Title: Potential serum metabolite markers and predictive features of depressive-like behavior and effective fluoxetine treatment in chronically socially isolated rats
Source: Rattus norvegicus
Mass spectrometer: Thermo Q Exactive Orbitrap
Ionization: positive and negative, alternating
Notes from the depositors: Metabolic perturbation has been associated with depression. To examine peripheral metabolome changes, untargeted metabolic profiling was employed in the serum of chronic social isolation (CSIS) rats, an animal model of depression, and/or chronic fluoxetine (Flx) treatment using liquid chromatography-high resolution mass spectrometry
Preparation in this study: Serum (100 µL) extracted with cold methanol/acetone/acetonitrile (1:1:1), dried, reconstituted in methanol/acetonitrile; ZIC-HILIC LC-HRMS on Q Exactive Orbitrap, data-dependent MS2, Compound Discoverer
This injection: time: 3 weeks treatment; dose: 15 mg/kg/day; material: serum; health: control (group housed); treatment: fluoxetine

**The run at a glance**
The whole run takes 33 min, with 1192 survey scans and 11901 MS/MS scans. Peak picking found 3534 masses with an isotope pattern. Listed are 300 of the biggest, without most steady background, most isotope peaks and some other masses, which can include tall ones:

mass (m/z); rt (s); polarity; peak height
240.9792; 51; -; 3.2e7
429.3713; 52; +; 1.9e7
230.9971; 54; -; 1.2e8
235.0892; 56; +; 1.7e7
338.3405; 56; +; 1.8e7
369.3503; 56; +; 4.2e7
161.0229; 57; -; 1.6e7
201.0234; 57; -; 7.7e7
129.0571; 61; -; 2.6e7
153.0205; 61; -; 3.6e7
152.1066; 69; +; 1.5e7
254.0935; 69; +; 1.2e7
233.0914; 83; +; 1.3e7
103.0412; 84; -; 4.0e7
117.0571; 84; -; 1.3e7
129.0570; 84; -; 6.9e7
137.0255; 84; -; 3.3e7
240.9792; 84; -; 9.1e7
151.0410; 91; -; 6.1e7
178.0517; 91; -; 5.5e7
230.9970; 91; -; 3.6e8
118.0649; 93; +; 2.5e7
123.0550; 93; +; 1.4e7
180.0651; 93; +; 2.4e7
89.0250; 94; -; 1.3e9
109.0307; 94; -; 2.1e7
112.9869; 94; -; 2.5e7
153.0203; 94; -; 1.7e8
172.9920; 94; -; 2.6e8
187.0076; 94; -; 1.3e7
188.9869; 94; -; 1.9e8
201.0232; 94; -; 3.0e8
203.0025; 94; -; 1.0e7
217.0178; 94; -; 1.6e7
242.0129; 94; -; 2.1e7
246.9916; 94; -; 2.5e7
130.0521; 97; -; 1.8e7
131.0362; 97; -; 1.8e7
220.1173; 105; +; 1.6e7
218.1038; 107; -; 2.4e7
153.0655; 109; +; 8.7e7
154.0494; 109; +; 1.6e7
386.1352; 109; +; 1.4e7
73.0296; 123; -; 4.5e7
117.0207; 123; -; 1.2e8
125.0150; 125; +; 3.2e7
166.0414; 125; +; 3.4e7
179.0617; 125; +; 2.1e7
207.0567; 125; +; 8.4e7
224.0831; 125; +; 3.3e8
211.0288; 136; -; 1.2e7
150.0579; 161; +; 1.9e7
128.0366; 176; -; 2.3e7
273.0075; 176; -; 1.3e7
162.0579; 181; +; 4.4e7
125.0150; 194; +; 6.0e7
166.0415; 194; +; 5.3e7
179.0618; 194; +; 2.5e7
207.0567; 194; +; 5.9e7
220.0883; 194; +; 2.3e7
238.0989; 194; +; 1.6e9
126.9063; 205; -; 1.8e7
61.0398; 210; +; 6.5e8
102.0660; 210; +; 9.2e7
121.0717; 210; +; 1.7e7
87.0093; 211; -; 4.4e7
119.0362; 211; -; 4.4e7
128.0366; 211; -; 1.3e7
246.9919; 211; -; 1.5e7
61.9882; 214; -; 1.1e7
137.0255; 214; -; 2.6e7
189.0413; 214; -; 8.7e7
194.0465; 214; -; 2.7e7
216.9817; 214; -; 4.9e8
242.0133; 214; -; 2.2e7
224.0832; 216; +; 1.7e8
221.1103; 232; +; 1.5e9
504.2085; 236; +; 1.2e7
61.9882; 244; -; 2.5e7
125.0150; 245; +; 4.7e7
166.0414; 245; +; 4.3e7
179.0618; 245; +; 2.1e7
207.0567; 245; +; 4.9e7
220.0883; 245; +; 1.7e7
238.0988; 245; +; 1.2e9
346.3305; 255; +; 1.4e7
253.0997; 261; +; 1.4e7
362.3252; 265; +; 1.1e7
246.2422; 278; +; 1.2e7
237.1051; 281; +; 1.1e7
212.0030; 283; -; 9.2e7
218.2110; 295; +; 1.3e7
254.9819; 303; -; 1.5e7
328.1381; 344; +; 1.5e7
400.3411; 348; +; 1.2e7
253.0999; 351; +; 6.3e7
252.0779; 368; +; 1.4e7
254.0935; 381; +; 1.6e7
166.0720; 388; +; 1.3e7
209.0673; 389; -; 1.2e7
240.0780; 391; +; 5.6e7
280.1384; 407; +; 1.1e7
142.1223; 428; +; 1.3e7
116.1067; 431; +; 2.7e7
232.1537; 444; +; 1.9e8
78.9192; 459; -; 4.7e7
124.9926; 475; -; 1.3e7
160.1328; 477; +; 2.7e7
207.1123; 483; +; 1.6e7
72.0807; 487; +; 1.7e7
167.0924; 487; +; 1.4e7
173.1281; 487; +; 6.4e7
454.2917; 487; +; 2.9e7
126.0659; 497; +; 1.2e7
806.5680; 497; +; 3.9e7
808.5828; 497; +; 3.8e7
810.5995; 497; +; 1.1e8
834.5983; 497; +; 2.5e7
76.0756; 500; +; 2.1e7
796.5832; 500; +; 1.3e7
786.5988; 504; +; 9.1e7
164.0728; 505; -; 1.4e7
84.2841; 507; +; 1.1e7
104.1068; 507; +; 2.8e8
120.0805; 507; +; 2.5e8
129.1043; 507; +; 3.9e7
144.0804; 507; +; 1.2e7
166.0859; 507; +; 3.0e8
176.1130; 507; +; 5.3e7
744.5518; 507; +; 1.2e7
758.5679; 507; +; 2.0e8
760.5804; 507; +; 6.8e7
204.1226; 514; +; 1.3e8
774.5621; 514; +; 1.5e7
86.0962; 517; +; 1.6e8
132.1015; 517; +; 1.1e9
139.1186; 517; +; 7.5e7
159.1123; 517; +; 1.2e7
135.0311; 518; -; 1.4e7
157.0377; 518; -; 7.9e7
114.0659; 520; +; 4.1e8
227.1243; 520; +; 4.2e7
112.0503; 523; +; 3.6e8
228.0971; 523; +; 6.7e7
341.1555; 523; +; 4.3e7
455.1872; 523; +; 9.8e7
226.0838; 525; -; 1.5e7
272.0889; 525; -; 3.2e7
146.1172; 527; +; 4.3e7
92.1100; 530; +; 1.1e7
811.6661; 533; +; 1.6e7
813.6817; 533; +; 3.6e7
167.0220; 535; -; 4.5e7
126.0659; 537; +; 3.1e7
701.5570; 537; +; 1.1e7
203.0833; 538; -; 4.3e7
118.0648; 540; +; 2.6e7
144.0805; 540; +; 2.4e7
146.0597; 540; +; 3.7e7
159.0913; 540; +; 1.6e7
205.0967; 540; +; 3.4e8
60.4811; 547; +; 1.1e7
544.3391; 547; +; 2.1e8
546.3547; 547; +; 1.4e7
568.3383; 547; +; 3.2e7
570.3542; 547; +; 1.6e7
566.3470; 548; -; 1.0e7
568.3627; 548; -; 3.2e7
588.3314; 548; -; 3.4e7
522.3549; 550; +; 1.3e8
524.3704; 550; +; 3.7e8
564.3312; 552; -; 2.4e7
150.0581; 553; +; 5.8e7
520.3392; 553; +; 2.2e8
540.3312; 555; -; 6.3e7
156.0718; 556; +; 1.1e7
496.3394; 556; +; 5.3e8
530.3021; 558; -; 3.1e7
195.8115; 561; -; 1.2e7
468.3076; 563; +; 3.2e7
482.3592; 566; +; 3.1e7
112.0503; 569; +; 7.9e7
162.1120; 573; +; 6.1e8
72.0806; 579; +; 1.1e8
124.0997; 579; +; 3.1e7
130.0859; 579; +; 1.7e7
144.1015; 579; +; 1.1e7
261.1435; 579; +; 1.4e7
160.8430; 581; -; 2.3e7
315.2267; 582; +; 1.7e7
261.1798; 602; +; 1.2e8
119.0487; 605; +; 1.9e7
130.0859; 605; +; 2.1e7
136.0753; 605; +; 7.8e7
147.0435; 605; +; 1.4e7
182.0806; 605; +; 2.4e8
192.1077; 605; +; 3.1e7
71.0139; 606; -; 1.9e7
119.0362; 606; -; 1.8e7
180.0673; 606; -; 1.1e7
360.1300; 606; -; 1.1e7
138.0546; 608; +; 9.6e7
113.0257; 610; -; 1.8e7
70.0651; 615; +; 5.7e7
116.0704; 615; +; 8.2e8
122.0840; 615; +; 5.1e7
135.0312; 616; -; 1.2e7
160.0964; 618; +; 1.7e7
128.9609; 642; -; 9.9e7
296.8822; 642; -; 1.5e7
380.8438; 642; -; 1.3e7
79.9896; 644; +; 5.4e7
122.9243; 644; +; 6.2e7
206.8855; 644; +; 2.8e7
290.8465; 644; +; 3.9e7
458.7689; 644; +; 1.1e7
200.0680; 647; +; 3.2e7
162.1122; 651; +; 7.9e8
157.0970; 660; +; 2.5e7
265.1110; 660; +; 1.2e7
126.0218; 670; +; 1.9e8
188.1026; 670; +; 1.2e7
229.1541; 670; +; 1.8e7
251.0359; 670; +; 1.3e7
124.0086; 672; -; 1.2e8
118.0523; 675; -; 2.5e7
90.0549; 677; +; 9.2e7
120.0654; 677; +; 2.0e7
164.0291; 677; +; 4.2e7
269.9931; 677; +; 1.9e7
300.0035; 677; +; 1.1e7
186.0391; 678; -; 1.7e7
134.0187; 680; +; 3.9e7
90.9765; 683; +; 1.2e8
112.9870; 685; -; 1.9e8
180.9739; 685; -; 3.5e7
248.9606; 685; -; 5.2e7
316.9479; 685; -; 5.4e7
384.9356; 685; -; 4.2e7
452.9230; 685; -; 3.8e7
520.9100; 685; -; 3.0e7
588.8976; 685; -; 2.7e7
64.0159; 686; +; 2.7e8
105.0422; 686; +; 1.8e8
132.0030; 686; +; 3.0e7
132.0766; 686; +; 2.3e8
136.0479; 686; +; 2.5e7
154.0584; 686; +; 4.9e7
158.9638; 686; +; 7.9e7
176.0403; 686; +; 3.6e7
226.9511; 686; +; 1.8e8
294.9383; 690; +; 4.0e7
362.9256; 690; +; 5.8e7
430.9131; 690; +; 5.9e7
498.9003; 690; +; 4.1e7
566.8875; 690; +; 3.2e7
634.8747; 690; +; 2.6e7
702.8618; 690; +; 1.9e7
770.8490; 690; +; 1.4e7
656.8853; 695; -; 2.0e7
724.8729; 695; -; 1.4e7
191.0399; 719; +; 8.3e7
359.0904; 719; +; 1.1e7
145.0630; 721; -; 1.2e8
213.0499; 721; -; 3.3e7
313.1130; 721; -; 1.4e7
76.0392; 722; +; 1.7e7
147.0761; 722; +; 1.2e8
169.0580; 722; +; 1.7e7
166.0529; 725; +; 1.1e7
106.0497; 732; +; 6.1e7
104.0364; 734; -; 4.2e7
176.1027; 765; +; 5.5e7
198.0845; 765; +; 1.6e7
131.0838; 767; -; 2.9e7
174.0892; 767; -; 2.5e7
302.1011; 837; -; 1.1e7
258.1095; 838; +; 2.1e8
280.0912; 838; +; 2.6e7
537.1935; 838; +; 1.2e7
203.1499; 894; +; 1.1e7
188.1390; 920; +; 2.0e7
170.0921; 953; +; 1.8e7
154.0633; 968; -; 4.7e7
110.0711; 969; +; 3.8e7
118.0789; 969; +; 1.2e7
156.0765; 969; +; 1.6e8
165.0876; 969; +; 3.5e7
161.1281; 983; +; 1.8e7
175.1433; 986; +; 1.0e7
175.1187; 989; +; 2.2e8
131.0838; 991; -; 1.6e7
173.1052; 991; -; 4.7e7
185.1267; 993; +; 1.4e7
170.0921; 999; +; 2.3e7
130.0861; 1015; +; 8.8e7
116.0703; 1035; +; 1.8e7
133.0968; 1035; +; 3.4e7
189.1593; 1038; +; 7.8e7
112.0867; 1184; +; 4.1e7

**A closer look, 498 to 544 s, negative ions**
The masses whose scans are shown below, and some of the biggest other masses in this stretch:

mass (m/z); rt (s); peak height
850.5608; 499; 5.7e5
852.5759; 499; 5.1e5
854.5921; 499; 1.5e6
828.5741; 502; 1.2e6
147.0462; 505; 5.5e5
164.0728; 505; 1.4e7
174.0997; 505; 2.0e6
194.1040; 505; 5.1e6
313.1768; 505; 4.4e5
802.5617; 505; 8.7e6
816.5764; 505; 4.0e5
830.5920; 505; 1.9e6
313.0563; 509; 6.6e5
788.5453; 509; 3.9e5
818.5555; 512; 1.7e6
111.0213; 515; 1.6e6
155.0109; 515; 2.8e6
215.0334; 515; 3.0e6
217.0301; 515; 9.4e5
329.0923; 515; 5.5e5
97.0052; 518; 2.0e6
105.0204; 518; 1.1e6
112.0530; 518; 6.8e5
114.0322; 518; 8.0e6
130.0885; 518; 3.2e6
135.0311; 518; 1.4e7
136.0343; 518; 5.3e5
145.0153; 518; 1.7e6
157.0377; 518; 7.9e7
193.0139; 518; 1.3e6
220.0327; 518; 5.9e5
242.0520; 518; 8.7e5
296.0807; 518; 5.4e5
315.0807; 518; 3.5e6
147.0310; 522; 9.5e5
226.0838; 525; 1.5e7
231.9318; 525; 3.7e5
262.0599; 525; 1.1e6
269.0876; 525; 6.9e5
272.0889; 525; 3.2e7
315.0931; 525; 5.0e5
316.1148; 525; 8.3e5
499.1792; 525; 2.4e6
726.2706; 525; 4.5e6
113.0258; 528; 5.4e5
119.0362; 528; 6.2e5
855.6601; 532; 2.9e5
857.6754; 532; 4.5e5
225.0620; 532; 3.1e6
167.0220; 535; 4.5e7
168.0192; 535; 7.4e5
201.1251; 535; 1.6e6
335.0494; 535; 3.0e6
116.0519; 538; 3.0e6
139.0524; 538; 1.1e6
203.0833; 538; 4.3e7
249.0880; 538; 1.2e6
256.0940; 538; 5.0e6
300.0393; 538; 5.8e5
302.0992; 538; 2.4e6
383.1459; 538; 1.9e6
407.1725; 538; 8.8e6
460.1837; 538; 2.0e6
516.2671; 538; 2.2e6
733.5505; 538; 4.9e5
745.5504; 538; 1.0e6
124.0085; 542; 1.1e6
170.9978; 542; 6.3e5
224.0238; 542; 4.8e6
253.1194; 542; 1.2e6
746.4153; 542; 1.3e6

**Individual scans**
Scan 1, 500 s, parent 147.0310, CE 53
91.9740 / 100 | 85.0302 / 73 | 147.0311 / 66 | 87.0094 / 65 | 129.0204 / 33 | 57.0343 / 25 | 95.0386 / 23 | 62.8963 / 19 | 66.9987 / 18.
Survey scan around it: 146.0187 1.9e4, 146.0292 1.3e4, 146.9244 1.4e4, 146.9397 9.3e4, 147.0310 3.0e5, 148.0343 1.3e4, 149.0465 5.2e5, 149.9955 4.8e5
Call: The ion is C5H7O5-. (p = 0.91).
Peak assignments: 57.0343: C3H5O- (loss of C2H2O4) | 85.0302: C4H5O2- (loss of CH2O3) | 87.0094: C3H3O3- (loss of C2H4O2) | 129.0204: C5H5O4- (loss of H2O) | 147.0311: C5H7O5- (precursor)

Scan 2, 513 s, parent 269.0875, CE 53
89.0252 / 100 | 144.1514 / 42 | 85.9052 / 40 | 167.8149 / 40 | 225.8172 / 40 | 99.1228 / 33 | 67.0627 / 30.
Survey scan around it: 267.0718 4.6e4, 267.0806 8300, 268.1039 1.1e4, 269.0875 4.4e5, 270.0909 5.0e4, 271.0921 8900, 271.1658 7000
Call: Ion formula probably C9H17O9-. This scan alone may not settle the call. Some main peaks are unassigned, so the spectrum may be mixed.

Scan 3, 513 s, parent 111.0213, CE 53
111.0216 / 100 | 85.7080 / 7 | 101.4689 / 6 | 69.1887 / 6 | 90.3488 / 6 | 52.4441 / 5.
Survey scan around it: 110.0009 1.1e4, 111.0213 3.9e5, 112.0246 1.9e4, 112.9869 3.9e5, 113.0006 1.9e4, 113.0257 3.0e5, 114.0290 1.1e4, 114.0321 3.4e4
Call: Ion formula probably C2H8O3P-. May be an in-source fragment.

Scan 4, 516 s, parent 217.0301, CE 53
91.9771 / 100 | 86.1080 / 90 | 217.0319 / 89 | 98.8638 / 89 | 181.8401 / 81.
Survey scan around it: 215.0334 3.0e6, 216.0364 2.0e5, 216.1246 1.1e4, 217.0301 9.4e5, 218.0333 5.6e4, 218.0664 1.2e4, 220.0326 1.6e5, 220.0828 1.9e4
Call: Reads as inorganic or metal-containing ion. (p = 0.65)

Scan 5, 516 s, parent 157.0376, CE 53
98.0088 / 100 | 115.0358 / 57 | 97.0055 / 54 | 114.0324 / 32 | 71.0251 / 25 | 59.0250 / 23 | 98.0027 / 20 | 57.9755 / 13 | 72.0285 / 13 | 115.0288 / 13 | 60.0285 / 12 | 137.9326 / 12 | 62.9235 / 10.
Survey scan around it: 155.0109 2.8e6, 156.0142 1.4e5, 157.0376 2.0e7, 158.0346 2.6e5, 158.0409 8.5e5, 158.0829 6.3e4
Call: C4H5N4O3-; most likely C4H6N4O3 as [M-H]-. No structure assigned. Some main peaks are unassigned, so the spectrum may be mixed.

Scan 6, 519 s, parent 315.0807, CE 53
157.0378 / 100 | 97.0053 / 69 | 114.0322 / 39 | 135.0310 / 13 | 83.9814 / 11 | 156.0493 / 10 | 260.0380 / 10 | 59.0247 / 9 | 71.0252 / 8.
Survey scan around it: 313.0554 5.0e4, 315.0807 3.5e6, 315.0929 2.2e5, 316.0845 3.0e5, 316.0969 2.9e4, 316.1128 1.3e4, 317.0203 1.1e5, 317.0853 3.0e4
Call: The ion is C8H11N8O6-. (p = 0.92).
Peak assignments: 71.0252: C2H3N2O- | 97.0053: C3HN2O2- | 157.0378: C4H5N4O3- (loss of C4H6N4O3)

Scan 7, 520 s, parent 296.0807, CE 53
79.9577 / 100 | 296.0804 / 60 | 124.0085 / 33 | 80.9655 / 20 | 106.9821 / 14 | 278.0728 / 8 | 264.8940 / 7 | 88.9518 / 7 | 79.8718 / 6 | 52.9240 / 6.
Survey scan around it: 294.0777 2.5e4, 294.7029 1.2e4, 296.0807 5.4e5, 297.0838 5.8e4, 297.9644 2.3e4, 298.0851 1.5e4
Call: C10H18NO7S-; most likely C10H19NO7S as [M-H]-. No structure assigned. (p = 0.98).
Peak assignments: 80.9655: HO3S- | 106.9821: C2H3O3S- (loss of C8H15NO4) | 124.0085: C2H6NO3S- (loss of C8H12O4) | 296.0804: C10H18NO7S- (precursor)

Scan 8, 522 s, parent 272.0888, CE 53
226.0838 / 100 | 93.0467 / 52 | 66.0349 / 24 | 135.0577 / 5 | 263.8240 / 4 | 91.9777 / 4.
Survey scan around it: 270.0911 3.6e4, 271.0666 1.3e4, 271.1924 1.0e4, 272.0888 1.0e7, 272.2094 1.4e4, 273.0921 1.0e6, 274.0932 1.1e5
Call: The ion is C10H14N3O6-. (p = 0.99). Likely class: Pyrimidine nucleosides.
Peak assignments: 66.0349: C4H4N- | 93.0467: C5H5N2- (loss of C5H9NO6) | 135.0577: C7H7N2O- (loss of C3H7NO5) | 226.0838: C9H12N3O4- (loss of CH2O2)

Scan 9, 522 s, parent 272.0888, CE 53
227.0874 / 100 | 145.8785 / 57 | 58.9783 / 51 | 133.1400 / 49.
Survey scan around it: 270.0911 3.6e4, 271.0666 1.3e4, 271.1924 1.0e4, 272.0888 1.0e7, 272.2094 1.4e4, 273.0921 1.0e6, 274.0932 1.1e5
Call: The ion is C10H14N3O6-. This ion alone may not settle the call. Some main peaks are unassigned, so the spectrum may be mixed.

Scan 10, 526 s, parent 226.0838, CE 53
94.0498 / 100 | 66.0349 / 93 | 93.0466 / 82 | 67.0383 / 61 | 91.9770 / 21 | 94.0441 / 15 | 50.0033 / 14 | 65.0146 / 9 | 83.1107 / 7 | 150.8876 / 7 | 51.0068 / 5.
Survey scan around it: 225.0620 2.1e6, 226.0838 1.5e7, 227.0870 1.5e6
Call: Appears at about the same time as scan 8, and together they fit one molecule, C9H13N3O4, as [M+HCOO]- there and [M-H]- here. That would make the ion C9H12N3O4-.

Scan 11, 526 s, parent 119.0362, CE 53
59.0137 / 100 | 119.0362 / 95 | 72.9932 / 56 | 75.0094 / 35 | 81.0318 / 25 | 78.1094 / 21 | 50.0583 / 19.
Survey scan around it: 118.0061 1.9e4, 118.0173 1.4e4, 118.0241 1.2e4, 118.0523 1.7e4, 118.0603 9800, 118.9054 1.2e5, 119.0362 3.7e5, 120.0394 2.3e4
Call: Ion formula probably C5H3N4-. This ion alone may not settle the call. Some main peaks are unassigned, so the spectrum may be mixed.

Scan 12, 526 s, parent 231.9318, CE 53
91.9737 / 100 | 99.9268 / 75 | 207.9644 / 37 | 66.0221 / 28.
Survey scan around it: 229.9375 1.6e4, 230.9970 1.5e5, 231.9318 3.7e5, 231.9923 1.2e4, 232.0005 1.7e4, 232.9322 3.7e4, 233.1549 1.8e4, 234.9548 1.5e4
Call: Reads as inorganic or metal-containing ion. (p = 0.65)

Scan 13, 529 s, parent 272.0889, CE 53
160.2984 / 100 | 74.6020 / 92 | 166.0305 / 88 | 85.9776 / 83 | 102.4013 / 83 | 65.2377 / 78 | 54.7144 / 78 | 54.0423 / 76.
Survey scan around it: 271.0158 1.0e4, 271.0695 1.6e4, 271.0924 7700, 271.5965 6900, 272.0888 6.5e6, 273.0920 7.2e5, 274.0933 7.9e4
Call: Ion formula probably C10H14N3O6-. This ion alone may not settle the call. Some main peaks are unassigned, so the spectrum may be mixed.

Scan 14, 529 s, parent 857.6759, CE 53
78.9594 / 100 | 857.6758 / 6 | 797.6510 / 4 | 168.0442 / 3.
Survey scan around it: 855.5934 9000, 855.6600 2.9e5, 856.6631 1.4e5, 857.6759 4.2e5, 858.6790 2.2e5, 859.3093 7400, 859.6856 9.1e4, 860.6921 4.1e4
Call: Lipid SM 42:2;O2 (C47H93N2O6P, [M+HCOO]-); chains and positions are not fixed. (p = 0.97).
Peak assignments: 78.9594: O3P- | 857.6758: C48H94N2O8P- (precursor)

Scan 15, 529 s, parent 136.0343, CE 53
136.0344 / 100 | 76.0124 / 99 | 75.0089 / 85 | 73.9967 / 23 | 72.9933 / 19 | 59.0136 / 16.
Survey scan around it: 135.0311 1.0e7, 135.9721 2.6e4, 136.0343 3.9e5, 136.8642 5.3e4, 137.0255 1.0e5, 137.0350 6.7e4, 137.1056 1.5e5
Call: No formula scored well. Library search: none.

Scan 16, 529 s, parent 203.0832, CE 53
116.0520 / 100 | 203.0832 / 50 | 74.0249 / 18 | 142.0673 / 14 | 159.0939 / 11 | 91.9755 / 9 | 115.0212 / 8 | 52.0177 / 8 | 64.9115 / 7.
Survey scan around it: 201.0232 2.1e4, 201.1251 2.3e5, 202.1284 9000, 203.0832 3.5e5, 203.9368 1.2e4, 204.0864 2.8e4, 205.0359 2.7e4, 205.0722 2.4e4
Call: Neutral losses: CO2 to 159.0939. No formula scored well. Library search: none.

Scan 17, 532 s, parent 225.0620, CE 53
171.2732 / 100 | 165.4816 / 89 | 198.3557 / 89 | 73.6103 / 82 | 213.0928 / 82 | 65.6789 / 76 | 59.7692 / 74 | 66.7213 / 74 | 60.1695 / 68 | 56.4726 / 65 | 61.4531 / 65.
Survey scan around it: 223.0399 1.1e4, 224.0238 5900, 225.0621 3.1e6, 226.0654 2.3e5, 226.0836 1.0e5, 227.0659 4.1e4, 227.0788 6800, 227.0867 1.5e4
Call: Ion formula probably C8H9N4O4-. This ion alone may not settle the call. Some main peaks are unassigned, so the spectrum may be mixed.

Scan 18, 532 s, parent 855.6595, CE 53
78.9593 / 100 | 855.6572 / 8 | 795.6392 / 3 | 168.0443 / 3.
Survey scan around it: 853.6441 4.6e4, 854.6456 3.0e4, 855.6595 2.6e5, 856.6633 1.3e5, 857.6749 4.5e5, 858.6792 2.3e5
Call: Lipid SM 42:3;O2 (C47H91N2O6P, [M+HCOO]-); chains and positions are not fixed. (p = 0.94).
Peak assignments: 78.9593: O3P- | 855.6572: C48H92N2O8P- (precursor)

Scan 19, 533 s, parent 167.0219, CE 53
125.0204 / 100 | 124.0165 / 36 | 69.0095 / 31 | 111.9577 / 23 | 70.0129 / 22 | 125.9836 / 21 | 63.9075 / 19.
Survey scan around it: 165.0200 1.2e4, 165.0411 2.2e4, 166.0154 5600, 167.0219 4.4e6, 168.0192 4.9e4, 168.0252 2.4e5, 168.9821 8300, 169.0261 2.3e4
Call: Neutral losses: HNCO to 124.0165. No formula scored well. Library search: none.

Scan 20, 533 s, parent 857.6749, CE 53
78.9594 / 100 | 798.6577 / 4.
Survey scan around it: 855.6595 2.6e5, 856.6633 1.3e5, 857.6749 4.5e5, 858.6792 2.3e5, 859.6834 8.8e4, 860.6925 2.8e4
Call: Tentatively the lipid SM 42:2;O2 (C47H93N2O6P, [M+HCOO]-). (p = 0.56).
Peak assignments: 78.9594: O3P-

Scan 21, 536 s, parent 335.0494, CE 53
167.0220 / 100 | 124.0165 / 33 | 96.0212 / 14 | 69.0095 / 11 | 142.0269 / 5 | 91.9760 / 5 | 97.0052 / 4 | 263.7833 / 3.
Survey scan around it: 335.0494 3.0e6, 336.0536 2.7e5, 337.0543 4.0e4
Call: The ion is C10H7N8O6-. (p = 0.95).
Peak assignments: 69.0095: C2HN2O- | 96.0212: C3H2N3O- | 97.0052: C3HN2O2- | 124.0165: C4H2N3O2- | 142.0269: C4H4N3O3- (loss of C6H3N5O3) | 167.0220: C5H3N4O3- (loss of C5H4N4O3)

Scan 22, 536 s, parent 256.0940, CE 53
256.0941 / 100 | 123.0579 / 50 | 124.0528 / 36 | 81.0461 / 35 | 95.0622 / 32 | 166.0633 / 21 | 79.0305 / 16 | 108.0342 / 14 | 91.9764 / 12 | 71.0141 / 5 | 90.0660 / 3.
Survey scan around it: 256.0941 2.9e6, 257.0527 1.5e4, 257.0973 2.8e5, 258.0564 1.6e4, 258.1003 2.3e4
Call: Tentatively 5-Methylcytidine, Cc1cn(C2OC(CO)C(O)C2O)c(=O)nc1N (C10H15N3O5, [M-H]-). (p = 0.67). Likely class: Pyrimidine nucleosides.
Chance of each structure for C10H15N3O5 [M-H]-: 5-Methylcytidine, Cc1cn(C2OC(CO)C(O)C2O)c(=O)nc1N: 0.67 | Cc1cn(C2OCC(O)C(O)C2O)c(=O)nc1N: 0.05 | something else: 0.28
Peak assignments: 71.0141: C3H3O2- (loss of C7H11N3O3) | 79.0305: C4H3N2- (loss of C6H11NO5) | 81.0461: C4H5N2- (loss of C6H9NO5) | 95.0622: C5H7N2- (loss of C5H7NO5) | 108.0342: C5H4N2O-• | 124.0528: C5H6N3O- (loss of C5H8O4) | 166.0633: C7H8N3O2- (loss of C3H6O3) | 256.0941: C10H14N3O5- (precursor)

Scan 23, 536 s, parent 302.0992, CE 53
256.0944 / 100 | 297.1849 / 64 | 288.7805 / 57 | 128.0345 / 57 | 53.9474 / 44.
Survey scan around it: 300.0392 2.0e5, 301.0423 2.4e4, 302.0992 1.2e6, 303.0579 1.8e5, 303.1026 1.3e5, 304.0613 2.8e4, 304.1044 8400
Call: Appears at about the same time as scan 22, and the two masses fit one molecule, C10H15N3O5, as [M-H]- there and [M+HCOO]- here. So this ion is probably C11H16N3O7-.

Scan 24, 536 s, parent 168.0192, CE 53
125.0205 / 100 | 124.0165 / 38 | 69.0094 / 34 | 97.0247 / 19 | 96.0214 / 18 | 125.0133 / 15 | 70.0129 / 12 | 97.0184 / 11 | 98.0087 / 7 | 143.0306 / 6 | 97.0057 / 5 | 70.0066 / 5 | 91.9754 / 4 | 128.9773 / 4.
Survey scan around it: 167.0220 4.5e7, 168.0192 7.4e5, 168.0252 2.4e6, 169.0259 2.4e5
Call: No formula scored well. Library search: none. The spectrum may be mixed.

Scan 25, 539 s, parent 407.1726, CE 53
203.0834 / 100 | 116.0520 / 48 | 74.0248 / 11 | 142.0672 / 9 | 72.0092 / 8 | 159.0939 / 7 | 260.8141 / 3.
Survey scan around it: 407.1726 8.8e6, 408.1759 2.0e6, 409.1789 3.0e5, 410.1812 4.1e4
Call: The ion is C22H23N4O4-. (p = 0.99). Likely class: Carboxylic acids and derivatives.
Peak assignments: 72.0092: C2H2NO2- | 74.0248: C2H4NO2- | 142.0672: C10H8N- | 159.0939: C10H11N2- | 203.0834: C11H11N2O2-

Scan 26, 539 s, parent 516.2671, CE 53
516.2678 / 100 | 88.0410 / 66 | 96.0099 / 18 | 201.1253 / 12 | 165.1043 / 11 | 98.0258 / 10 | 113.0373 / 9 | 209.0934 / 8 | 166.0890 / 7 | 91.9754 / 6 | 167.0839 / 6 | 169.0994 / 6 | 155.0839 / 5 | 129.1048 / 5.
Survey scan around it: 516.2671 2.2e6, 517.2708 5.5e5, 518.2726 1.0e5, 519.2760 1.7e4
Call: C22H38N5O9-; most likely C22H39N5O9 as [M-H]-. No structure assigned. (p = 0.77).
Peak assignments: 88.0410: C3H6NO2- | 96.0099: C4H2NO2- | 98.0258: C4H4NO2- | 155.0839: C7H11N2O2- | 165.1043: C9H13N2O- | 167.0839: C8H11N2O2- | 169.0994: C8H13N2O2- | 201.1253: C9H17N2O3- | 209.0934: C10H13N2O3- | 516.2678: C22H38N5O9- (precursor)

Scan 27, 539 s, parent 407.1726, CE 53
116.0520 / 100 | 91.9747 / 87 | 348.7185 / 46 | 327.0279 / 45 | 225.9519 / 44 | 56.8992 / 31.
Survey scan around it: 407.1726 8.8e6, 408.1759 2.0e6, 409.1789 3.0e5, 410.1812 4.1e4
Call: The ion is C22H23N4O4-. This scan alone may not settle the call. Some main peaks are unassigned, so the spectrum may be mixed.

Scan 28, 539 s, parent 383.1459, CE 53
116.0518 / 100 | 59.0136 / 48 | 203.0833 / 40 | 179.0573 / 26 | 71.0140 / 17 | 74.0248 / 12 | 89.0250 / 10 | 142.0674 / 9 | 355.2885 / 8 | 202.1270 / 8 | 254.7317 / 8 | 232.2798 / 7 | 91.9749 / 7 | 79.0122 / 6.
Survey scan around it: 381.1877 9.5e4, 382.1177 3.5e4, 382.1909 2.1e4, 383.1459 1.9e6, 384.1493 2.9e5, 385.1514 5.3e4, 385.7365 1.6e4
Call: Neutral losses: C6H12O6 to 203.0833. No formula scored well. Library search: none.

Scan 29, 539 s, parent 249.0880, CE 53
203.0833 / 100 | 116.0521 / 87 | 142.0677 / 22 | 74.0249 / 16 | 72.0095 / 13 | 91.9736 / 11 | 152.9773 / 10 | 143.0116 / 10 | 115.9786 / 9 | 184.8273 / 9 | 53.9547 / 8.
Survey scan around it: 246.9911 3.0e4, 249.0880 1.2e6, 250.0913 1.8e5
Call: The ion is C12H13N2O4-. This ion alone may not settle the call.

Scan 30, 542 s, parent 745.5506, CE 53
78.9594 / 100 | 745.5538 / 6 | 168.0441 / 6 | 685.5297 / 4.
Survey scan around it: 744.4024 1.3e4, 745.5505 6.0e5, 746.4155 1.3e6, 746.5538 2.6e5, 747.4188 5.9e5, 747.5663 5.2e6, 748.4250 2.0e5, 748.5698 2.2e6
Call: C40H78N2O8P-; most likely C39H77N2O6P as [M+HCOO]-. No structure assigned. (p = 0.97). Likely class: Sphingolipids.
Peak assignments: 78.9594: O3P- | 168.0441: C4H11NO4P- | 685.5297: C38H74N2O6P- (loss of C2H4O2) | 745.5538: C40H78N2O8P- (precursor)

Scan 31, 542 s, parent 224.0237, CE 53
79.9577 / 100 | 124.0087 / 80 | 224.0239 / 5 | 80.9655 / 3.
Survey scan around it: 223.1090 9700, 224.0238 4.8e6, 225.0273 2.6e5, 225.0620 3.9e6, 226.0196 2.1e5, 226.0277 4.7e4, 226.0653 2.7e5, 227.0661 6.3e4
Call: Probably not a sample metabolite as such: calcium adduct ion, CaC8H10NO4-. (p = 0.66)

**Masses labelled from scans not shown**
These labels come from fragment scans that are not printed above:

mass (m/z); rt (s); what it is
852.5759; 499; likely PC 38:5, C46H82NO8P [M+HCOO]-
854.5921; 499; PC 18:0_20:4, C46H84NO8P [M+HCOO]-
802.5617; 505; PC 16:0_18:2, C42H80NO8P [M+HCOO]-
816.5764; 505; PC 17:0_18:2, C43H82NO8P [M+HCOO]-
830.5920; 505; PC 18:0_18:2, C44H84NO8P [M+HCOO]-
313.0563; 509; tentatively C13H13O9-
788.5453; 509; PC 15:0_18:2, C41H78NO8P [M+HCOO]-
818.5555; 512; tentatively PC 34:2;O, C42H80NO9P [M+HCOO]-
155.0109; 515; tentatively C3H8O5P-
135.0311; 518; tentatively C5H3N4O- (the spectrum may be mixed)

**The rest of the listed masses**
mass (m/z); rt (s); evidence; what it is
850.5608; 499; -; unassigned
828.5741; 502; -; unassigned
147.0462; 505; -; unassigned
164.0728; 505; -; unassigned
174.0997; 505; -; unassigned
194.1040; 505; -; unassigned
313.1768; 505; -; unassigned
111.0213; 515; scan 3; tentatively C2H8O3P-
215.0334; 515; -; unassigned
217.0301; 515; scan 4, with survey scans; probably an isotope peak of 215.0334
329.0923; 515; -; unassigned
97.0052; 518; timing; probably an in-source fragment of the molecule that gives 315.0807 (C8H11N8O6-)
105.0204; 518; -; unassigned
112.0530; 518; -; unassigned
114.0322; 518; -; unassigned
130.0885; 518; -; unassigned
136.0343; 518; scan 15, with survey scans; probably an isotope peak of 135.0311
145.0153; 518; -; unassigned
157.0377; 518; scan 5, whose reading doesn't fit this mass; unassigned
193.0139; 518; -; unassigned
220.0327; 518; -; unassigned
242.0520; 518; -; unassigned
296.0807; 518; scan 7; probably C10H19NO7S [M-H]-
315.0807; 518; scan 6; C8H11N8O6-
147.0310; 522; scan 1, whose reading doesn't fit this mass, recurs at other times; unassigned (perhaps background, or a peak's tail)
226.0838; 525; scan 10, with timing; probably [M-H]- of the molecule that gives 272.0889 (C9H13N3O4)
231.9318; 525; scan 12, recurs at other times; probably an inorganic or metal-containing ion (perhaps background, or a peak's tail)
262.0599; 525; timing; probably [M+Cl]- of the molecule that gives 272.0889 (C9H13N3O4)
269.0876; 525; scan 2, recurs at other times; tentatively C9H17O9- (the spectrum may be mixed) (perhaps background, or a peak's tail)
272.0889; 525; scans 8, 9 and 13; C10H14N3O6-, which with 226.0838 and 262.0599 fits [M+HCOO]- of C9H13N3O4
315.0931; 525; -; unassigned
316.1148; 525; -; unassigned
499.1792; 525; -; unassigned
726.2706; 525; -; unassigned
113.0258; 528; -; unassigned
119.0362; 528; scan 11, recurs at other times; tentatively C5H3N4- (the spectrum may be mixed) (perhaps background, or a peak's tail)
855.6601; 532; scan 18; SM 42:3;O2, C47H91N2O6P [M+HCOO]-
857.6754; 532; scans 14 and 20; SM 42:2;O2, C47H93N2O6P [M+HCOO]-
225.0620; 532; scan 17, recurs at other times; tentatively C8H9N4O4- (the spectrum may be mixed) (perhaps background, or a peak's tail)
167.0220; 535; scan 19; unassigned
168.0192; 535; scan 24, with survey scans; probably an isotope peak of 167.0220
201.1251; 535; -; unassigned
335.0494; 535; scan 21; C10H7N8O6-
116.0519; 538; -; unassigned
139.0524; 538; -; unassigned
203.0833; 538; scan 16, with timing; probably [M-H]- of the molecule that gives 249.0880 (C11H12N2O2)
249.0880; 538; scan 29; probably C12H13N2O4-, which with 203.0833 and 407.1725 fits [M+HCOO]- of C11H12N2O2
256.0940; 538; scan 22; tentatively 5-Methylcytidine, C10H15N3O5 [M-H]-
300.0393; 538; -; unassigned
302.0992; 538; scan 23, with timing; probably [M+HCOO]- of the molecule that gives 256.0940 (tentatively 5-Methylcytidine)
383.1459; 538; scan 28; unassigned
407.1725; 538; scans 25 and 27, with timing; probably [2M-H]- of the molecule that gives 249.0880 (C11H12N2O2)
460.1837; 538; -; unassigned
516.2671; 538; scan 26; probably C22H39N5O9 [M-H]-
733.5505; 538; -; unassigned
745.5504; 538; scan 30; probably C39H77N2O6P [M+HCOO]-
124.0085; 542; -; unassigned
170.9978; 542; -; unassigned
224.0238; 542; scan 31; probably a calcium adduct ion
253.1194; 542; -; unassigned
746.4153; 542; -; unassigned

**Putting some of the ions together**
- At 525 s, 3 masses probably come from one molecule, C9H13N3O4: 272.0889 [M+HCOO]-, 226.0838 [M-H]- and 262.0599 [M+Cl]-.
- At 538 s, 2 masses probably come from one molecule, tentatively 5-Methylcytidine (C10H15N3O5): 256.0940 [M-H]- and 302.0992 [M+HCOO]-.
- At 538 s, 3 masses probably come from one molecule, C11H12N2O2: 249.0880 [M+HCOO]-, 203.0833 [M-H]- and 407.1725 [2M-H]-.